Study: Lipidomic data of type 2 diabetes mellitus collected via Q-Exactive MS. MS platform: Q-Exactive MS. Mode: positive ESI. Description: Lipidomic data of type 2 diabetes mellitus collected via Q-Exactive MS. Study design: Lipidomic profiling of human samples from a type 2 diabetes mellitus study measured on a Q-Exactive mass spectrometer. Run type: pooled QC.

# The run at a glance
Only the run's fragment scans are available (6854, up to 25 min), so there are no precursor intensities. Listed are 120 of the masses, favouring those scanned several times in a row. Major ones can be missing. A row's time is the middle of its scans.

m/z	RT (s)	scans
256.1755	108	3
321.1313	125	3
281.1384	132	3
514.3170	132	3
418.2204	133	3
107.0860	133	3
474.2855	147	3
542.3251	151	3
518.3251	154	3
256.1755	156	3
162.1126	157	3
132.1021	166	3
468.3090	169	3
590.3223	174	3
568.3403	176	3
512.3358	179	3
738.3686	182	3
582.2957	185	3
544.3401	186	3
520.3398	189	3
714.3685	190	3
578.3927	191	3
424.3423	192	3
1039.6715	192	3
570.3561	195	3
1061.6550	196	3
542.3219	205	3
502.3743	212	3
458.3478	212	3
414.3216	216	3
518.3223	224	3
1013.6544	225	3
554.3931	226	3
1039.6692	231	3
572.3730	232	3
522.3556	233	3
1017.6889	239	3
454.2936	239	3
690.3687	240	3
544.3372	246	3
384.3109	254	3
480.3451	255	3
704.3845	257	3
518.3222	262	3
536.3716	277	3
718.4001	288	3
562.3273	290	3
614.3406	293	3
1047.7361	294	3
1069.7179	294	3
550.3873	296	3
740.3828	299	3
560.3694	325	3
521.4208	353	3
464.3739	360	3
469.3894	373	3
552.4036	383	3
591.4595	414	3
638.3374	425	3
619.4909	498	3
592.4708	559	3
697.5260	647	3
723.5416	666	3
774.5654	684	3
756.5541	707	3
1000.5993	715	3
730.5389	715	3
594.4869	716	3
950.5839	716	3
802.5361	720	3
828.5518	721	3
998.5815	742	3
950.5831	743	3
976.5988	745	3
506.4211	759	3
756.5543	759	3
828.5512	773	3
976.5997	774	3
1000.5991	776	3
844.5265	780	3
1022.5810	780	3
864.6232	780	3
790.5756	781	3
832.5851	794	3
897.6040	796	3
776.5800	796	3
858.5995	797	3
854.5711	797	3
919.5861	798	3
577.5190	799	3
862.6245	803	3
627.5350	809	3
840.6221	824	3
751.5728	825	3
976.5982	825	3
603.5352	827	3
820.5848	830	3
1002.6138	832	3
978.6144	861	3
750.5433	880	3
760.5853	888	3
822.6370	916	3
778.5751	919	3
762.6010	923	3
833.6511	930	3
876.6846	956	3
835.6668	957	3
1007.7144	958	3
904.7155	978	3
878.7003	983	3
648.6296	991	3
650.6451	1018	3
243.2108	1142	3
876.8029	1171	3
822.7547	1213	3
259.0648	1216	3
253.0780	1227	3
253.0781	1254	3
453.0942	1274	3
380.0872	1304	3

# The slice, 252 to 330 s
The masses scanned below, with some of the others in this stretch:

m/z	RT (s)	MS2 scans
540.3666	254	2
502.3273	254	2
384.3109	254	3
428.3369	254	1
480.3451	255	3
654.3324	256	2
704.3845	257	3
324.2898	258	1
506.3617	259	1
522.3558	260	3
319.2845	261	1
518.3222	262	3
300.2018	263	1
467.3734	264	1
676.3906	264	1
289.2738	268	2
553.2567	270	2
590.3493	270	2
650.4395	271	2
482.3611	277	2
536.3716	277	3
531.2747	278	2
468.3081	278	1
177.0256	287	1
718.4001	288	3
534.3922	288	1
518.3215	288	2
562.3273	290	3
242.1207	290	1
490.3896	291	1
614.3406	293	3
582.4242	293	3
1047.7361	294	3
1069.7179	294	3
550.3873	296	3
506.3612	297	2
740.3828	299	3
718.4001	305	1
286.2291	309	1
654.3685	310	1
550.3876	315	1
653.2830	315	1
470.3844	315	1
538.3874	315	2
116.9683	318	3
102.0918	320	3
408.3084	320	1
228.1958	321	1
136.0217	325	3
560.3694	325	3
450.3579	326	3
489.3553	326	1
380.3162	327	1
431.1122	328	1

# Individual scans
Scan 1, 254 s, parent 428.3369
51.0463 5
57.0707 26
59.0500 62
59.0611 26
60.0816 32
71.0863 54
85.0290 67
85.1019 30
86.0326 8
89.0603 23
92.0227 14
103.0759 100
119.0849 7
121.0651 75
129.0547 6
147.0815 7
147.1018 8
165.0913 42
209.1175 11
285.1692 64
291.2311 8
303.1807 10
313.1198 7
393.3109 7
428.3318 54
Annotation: Level 3: CAR 17:1;O | C24H45NO5 | [M+H]+.
Assigned peaks:
m/z 57.0707 C4H9+
m/z 59.0500 C3H7O+
m/z 60.0816 C3H10N+
m/z 71.0863 C5H11+
m/z 85.0290 C4H5O2+
m/z 85.1019 C6H13+
m/z 103.0759 C5H11O2+
m/z 121.0651 C8H9O+
m/z 129.0547 C6H9O3+
m/z 147.0815 C10H11O+
m/z 147.1018 C7H15O3+
m/z 165.0913 C10H13O2+
m/z 209.1175 C12H17O3+

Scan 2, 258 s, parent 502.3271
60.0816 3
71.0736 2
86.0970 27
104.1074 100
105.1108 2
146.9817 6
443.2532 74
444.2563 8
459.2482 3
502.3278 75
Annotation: Composition C24H50NNaO6P+; not identified further. Confidence 1.00.
Assigned peaks:
m/z 86.0970 C5H12N+
m/z 104.1074 C5H14NO+
m/z 146.9817 C2H5NaO4P+
m/z 502.3278 C24H50NNaO6P+ (precursor)

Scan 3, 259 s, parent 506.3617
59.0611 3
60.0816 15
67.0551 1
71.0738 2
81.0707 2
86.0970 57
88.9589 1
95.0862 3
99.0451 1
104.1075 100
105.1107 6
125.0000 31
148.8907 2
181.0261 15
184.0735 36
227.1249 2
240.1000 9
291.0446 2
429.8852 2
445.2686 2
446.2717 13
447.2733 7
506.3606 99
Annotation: Lipid LPC O-18:2 (C26H52NO6P, [M+H]+); chains and positions are not fixed. Confidence 0.91.
Assigned peaks:
m/z 60.0816 C3H10N+
m/z 86.0970 C5H12N+
m/z 104.1075 C5H14NO+
m/z 125.0000 C2H6O4P+
m/z 181.0261 C5H10O5P+
m/z 184.0735 C5H15NO4P+
m/z 240.1000 C8H19NO5P+
m/z 506.3606 C26H53NO6P+ (precursor)

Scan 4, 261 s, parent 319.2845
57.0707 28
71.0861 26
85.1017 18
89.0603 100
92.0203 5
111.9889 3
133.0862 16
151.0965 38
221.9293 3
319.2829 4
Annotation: Triethylene Glycol Monododecyl Ether, C18H38O4, [M+H]+, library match (level 2). SMILES CCCCCCCCCCCCOCCOCCOCCO Chain isomers are possible.
Assigned peaks:
m/z 57.0707 C4H9+
m/z 71.0861 C5H11+
m/z 85.1017 C6H13+
m/z 151.0965 C6H15O4+
m/z 319.2829 C18H39O4+ (precursor)

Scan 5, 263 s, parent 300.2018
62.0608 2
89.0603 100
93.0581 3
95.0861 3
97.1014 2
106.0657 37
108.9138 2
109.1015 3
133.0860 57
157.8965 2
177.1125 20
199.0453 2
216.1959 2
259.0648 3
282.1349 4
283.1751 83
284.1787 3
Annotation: Composition C12H30NO7+; not identified further. Confidence 1.00. Class: Organooxygen compounds.
Assigned peaks:
m/z 89.0603 C4H9O2+
m/z 133.0860 C6H13O3+

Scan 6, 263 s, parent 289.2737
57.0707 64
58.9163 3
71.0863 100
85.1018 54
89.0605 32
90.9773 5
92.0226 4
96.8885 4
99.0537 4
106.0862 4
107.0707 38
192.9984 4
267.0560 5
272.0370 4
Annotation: Likely formula C17H36O3 ([M+H]+, ion C17H37O3+). Confidence 0.98. Class: Organooxygen compounds.
Ranked candidates for C17H36O3 [M+H]+:
27% 2-(2-tridecoxyethoxy)ethanol, CCCCCCCCCCCCCOCCOCCO
73% not listed
Assigned peaks:
m/z 57.0707 C4H9+
m/z 71.0863 C5H11+
m/z 85.1018 C6H13+
m/z 107.0707 C4H11O3+

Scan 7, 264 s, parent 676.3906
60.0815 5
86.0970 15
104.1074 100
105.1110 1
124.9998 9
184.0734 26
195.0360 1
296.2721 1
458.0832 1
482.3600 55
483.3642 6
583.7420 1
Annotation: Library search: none. Formula: undetermined. By mass alone: 104.1074 C5H14NO+, 86.0970 C5H12N+. Possible markers: 104.1074 (choline).

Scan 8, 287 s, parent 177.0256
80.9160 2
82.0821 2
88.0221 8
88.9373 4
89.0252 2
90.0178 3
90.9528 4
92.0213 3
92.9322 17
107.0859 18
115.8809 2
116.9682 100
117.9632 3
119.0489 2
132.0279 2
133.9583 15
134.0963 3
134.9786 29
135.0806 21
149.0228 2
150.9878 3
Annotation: Likely inorganic or metal-containing ion. Confidence 0.80.

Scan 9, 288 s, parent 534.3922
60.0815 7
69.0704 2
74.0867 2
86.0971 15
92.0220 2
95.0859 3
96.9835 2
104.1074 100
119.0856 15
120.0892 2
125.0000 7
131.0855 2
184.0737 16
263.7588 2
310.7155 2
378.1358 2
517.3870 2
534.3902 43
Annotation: Composition C28H57NO6P+; not identified further. Confidence 0.99. Class: Glycerophospholipids.
Assigned peaks:
m/z 60.0815 C3H10N+
m/z 86.0971 C5H12N+
m/z 104.1074 C5H14NO+
m/z 119.0856 C9H11+
m/z 125.0000 C2H6O4P+
m/z 184.0737 C5H15NO4P+
m/z 534.3902 C28H57NO6P+ (precursor)

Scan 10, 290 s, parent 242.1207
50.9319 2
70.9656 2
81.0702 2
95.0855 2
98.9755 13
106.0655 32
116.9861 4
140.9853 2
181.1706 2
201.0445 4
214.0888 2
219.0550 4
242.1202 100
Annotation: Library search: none. Formula: undetermined. By mass alone: 106.0655 C7H8N+, 95.0855 C7H11+, 81.0702 C6H9+.

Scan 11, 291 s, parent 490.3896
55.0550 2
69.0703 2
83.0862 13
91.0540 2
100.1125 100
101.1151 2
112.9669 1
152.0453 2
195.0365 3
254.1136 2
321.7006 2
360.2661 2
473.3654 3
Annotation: Likely formula C30H51NO4 ([M+H]+, ion C30H52NO4+). Confidence 0.79. Class: Steroids and steroid derivatives.
Assigned peaks:
m/z 83.0862 C6H11+
m/z 100.1125 C6H14N+

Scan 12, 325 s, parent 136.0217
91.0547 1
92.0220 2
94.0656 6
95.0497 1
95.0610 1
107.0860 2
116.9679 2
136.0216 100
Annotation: Ion formula probably C7H6NS+. This spectrum alone may not be enough to confirm it.

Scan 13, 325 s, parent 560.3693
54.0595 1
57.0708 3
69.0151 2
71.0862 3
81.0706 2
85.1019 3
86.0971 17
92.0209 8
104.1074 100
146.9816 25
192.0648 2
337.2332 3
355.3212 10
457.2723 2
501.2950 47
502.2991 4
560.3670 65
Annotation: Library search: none. Formula: undetermined. By mass alone: 104.1074 C5H14NO+, 86.0971 C5H12N+. Possible markers: 104.1074 (choline), 86.0971 (leucine or isoleucine immonium).

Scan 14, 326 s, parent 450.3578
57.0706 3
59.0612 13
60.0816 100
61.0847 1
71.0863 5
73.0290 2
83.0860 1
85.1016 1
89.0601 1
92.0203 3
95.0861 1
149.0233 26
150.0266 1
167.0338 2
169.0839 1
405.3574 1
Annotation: Ion formula probably C27H48NO4+. This scan alone may not settle the call. Confidence 0.73.
Assigned peaks:
m/z 71.0863 C5H11+
m/z 149.0233 C8H5O3+

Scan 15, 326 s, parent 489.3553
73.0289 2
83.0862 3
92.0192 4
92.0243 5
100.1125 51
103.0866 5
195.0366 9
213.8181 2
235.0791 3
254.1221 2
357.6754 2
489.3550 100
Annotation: Composition C28H50NaO5+; not identified further. Another ion of the same compound would help confirm this.

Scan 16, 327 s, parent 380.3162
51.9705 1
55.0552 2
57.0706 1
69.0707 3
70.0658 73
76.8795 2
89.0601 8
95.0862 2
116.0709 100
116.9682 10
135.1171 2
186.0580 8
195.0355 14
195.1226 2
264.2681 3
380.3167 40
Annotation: A weak lead: FA 18:2 amide of valine, C23H41NO3, [M+H]+. Confidence 0.58.
Assigned peaks:
m/z 70.0658 C4H8N+
m/z 116.0709 C5H10NO2+
m/z 380.3167 C23H42NO3+ (precursor)

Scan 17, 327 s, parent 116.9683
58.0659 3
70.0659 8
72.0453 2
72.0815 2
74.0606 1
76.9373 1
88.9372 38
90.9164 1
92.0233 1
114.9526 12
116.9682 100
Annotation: Likely inorganic or metal-containing ion. Confidence 0.80.

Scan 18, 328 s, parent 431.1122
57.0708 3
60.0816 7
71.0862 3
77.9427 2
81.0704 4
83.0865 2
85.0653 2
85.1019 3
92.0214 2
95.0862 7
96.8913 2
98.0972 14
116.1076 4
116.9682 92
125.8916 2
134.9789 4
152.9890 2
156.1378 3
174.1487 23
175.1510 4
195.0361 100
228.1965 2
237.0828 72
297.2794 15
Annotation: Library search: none. Formula: undetermined. By mass alone: 98.0972 C6H12N+, 95.0862 C7H11+.

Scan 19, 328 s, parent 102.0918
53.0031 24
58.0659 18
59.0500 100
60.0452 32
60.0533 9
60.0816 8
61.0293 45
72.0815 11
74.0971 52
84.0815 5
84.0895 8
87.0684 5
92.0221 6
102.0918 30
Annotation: Ion formula probably C5H12NO+. Confidence 0.90.
Assigned peaks:
m/z 58.0659 C3H8N+ loss of C2H4O
m/z 59.0500 C3H7O+ loss of C2H5N
m/z 60.0452 C2H6NO+ loss of C3H6
m/z 60.0816 C3H10N+ loss of C2H2O
m/z 72.0815 C4H10N+ loss of CH2O
m/z 74.0971 C4H12N+ loss of CO
m/z 84.0815 C5H10N+ loss of H2O
m/z 102.0918 C5H12NO+ (precursor)

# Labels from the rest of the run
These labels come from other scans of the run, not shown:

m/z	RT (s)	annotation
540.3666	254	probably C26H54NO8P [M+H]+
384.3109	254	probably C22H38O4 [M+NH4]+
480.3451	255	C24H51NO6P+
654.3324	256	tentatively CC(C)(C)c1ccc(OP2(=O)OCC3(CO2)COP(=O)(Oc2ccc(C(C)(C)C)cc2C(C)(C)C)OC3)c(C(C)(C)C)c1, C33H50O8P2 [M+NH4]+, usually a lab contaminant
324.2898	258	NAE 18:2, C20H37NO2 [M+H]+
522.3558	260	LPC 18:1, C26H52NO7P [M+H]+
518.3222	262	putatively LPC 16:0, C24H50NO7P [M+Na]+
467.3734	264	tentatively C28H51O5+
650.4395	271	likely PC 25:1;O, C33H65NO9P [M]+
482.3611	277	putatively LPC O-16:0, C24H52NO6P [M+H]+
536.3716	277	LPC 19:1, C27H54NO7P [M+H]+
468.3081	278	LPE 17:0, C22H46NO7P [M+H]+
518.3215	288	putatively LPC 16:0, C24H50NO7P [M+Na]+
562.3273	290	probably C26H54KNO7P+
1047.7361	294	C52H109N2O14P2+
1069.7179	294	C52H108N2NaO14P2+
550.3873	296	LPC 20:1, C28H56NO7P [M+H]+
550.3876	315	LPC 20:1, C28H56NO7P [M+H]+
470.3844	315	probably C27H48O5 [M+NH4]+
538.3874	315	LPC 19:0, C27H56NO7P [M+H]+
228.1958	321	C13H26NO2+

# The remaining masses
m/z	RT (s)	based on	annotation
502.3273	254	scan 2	C24H50NNaO6P+
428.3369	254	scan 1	CAR 17:1;O, C24H45NO5 [M+H]+
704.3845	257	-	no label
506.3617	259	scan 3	LPC O-18:2, C26H52NO6P [M+H]+
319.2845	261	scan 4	putatively Triethylene Glycol Monododecyl Ether or an isomer, C18H38O4 [M+H]+, usually a lab contaminant
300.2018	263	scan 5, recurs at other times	C12H30NO7+ (perhaps background, or a peak's tail)
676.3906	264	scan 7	no label
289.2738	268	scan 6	probably C17H36O3 [M+H]+
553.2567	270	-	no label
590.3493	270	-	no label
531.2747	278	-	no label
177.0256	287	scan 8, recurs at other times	probably an inorganic or metal-containing ion (perhaps background, or a peak's tail)
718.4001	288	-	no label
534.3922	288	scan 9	C28H57NO6P+
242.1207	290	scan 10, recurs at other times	no label (perhaps background, or a peak's tail)
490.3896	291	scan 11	probably C30H51NO4 [M+H]+
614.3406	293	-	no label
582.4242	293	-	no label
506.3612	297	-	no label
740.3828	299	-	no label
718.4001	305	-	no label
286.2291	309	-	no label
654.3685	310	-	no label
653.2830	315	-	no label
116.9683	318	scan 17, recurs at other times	probably an inorganic or metal-containing ion (perhaps background, or a peak's tail)
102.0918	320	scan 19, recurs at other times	tentatively C5H12NO+ (perhaps background, or a peak's tail)
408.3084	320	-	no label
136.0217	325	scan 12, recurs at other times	tentatively C7H6NS+ (perhaps background, or a peak's tail)
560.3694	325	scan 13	no label
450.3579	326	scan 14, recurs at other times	tentatively C27H48NO4+ (perhaps background, or a peak's tail)
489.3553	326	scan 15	probably C28H50NaO5+
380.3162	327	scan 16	tentatively FA 18:2 amide of valine, C23H41NO3 [M+H]+
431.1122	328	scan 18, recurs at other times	no label (perhaps background, or a peak's tail)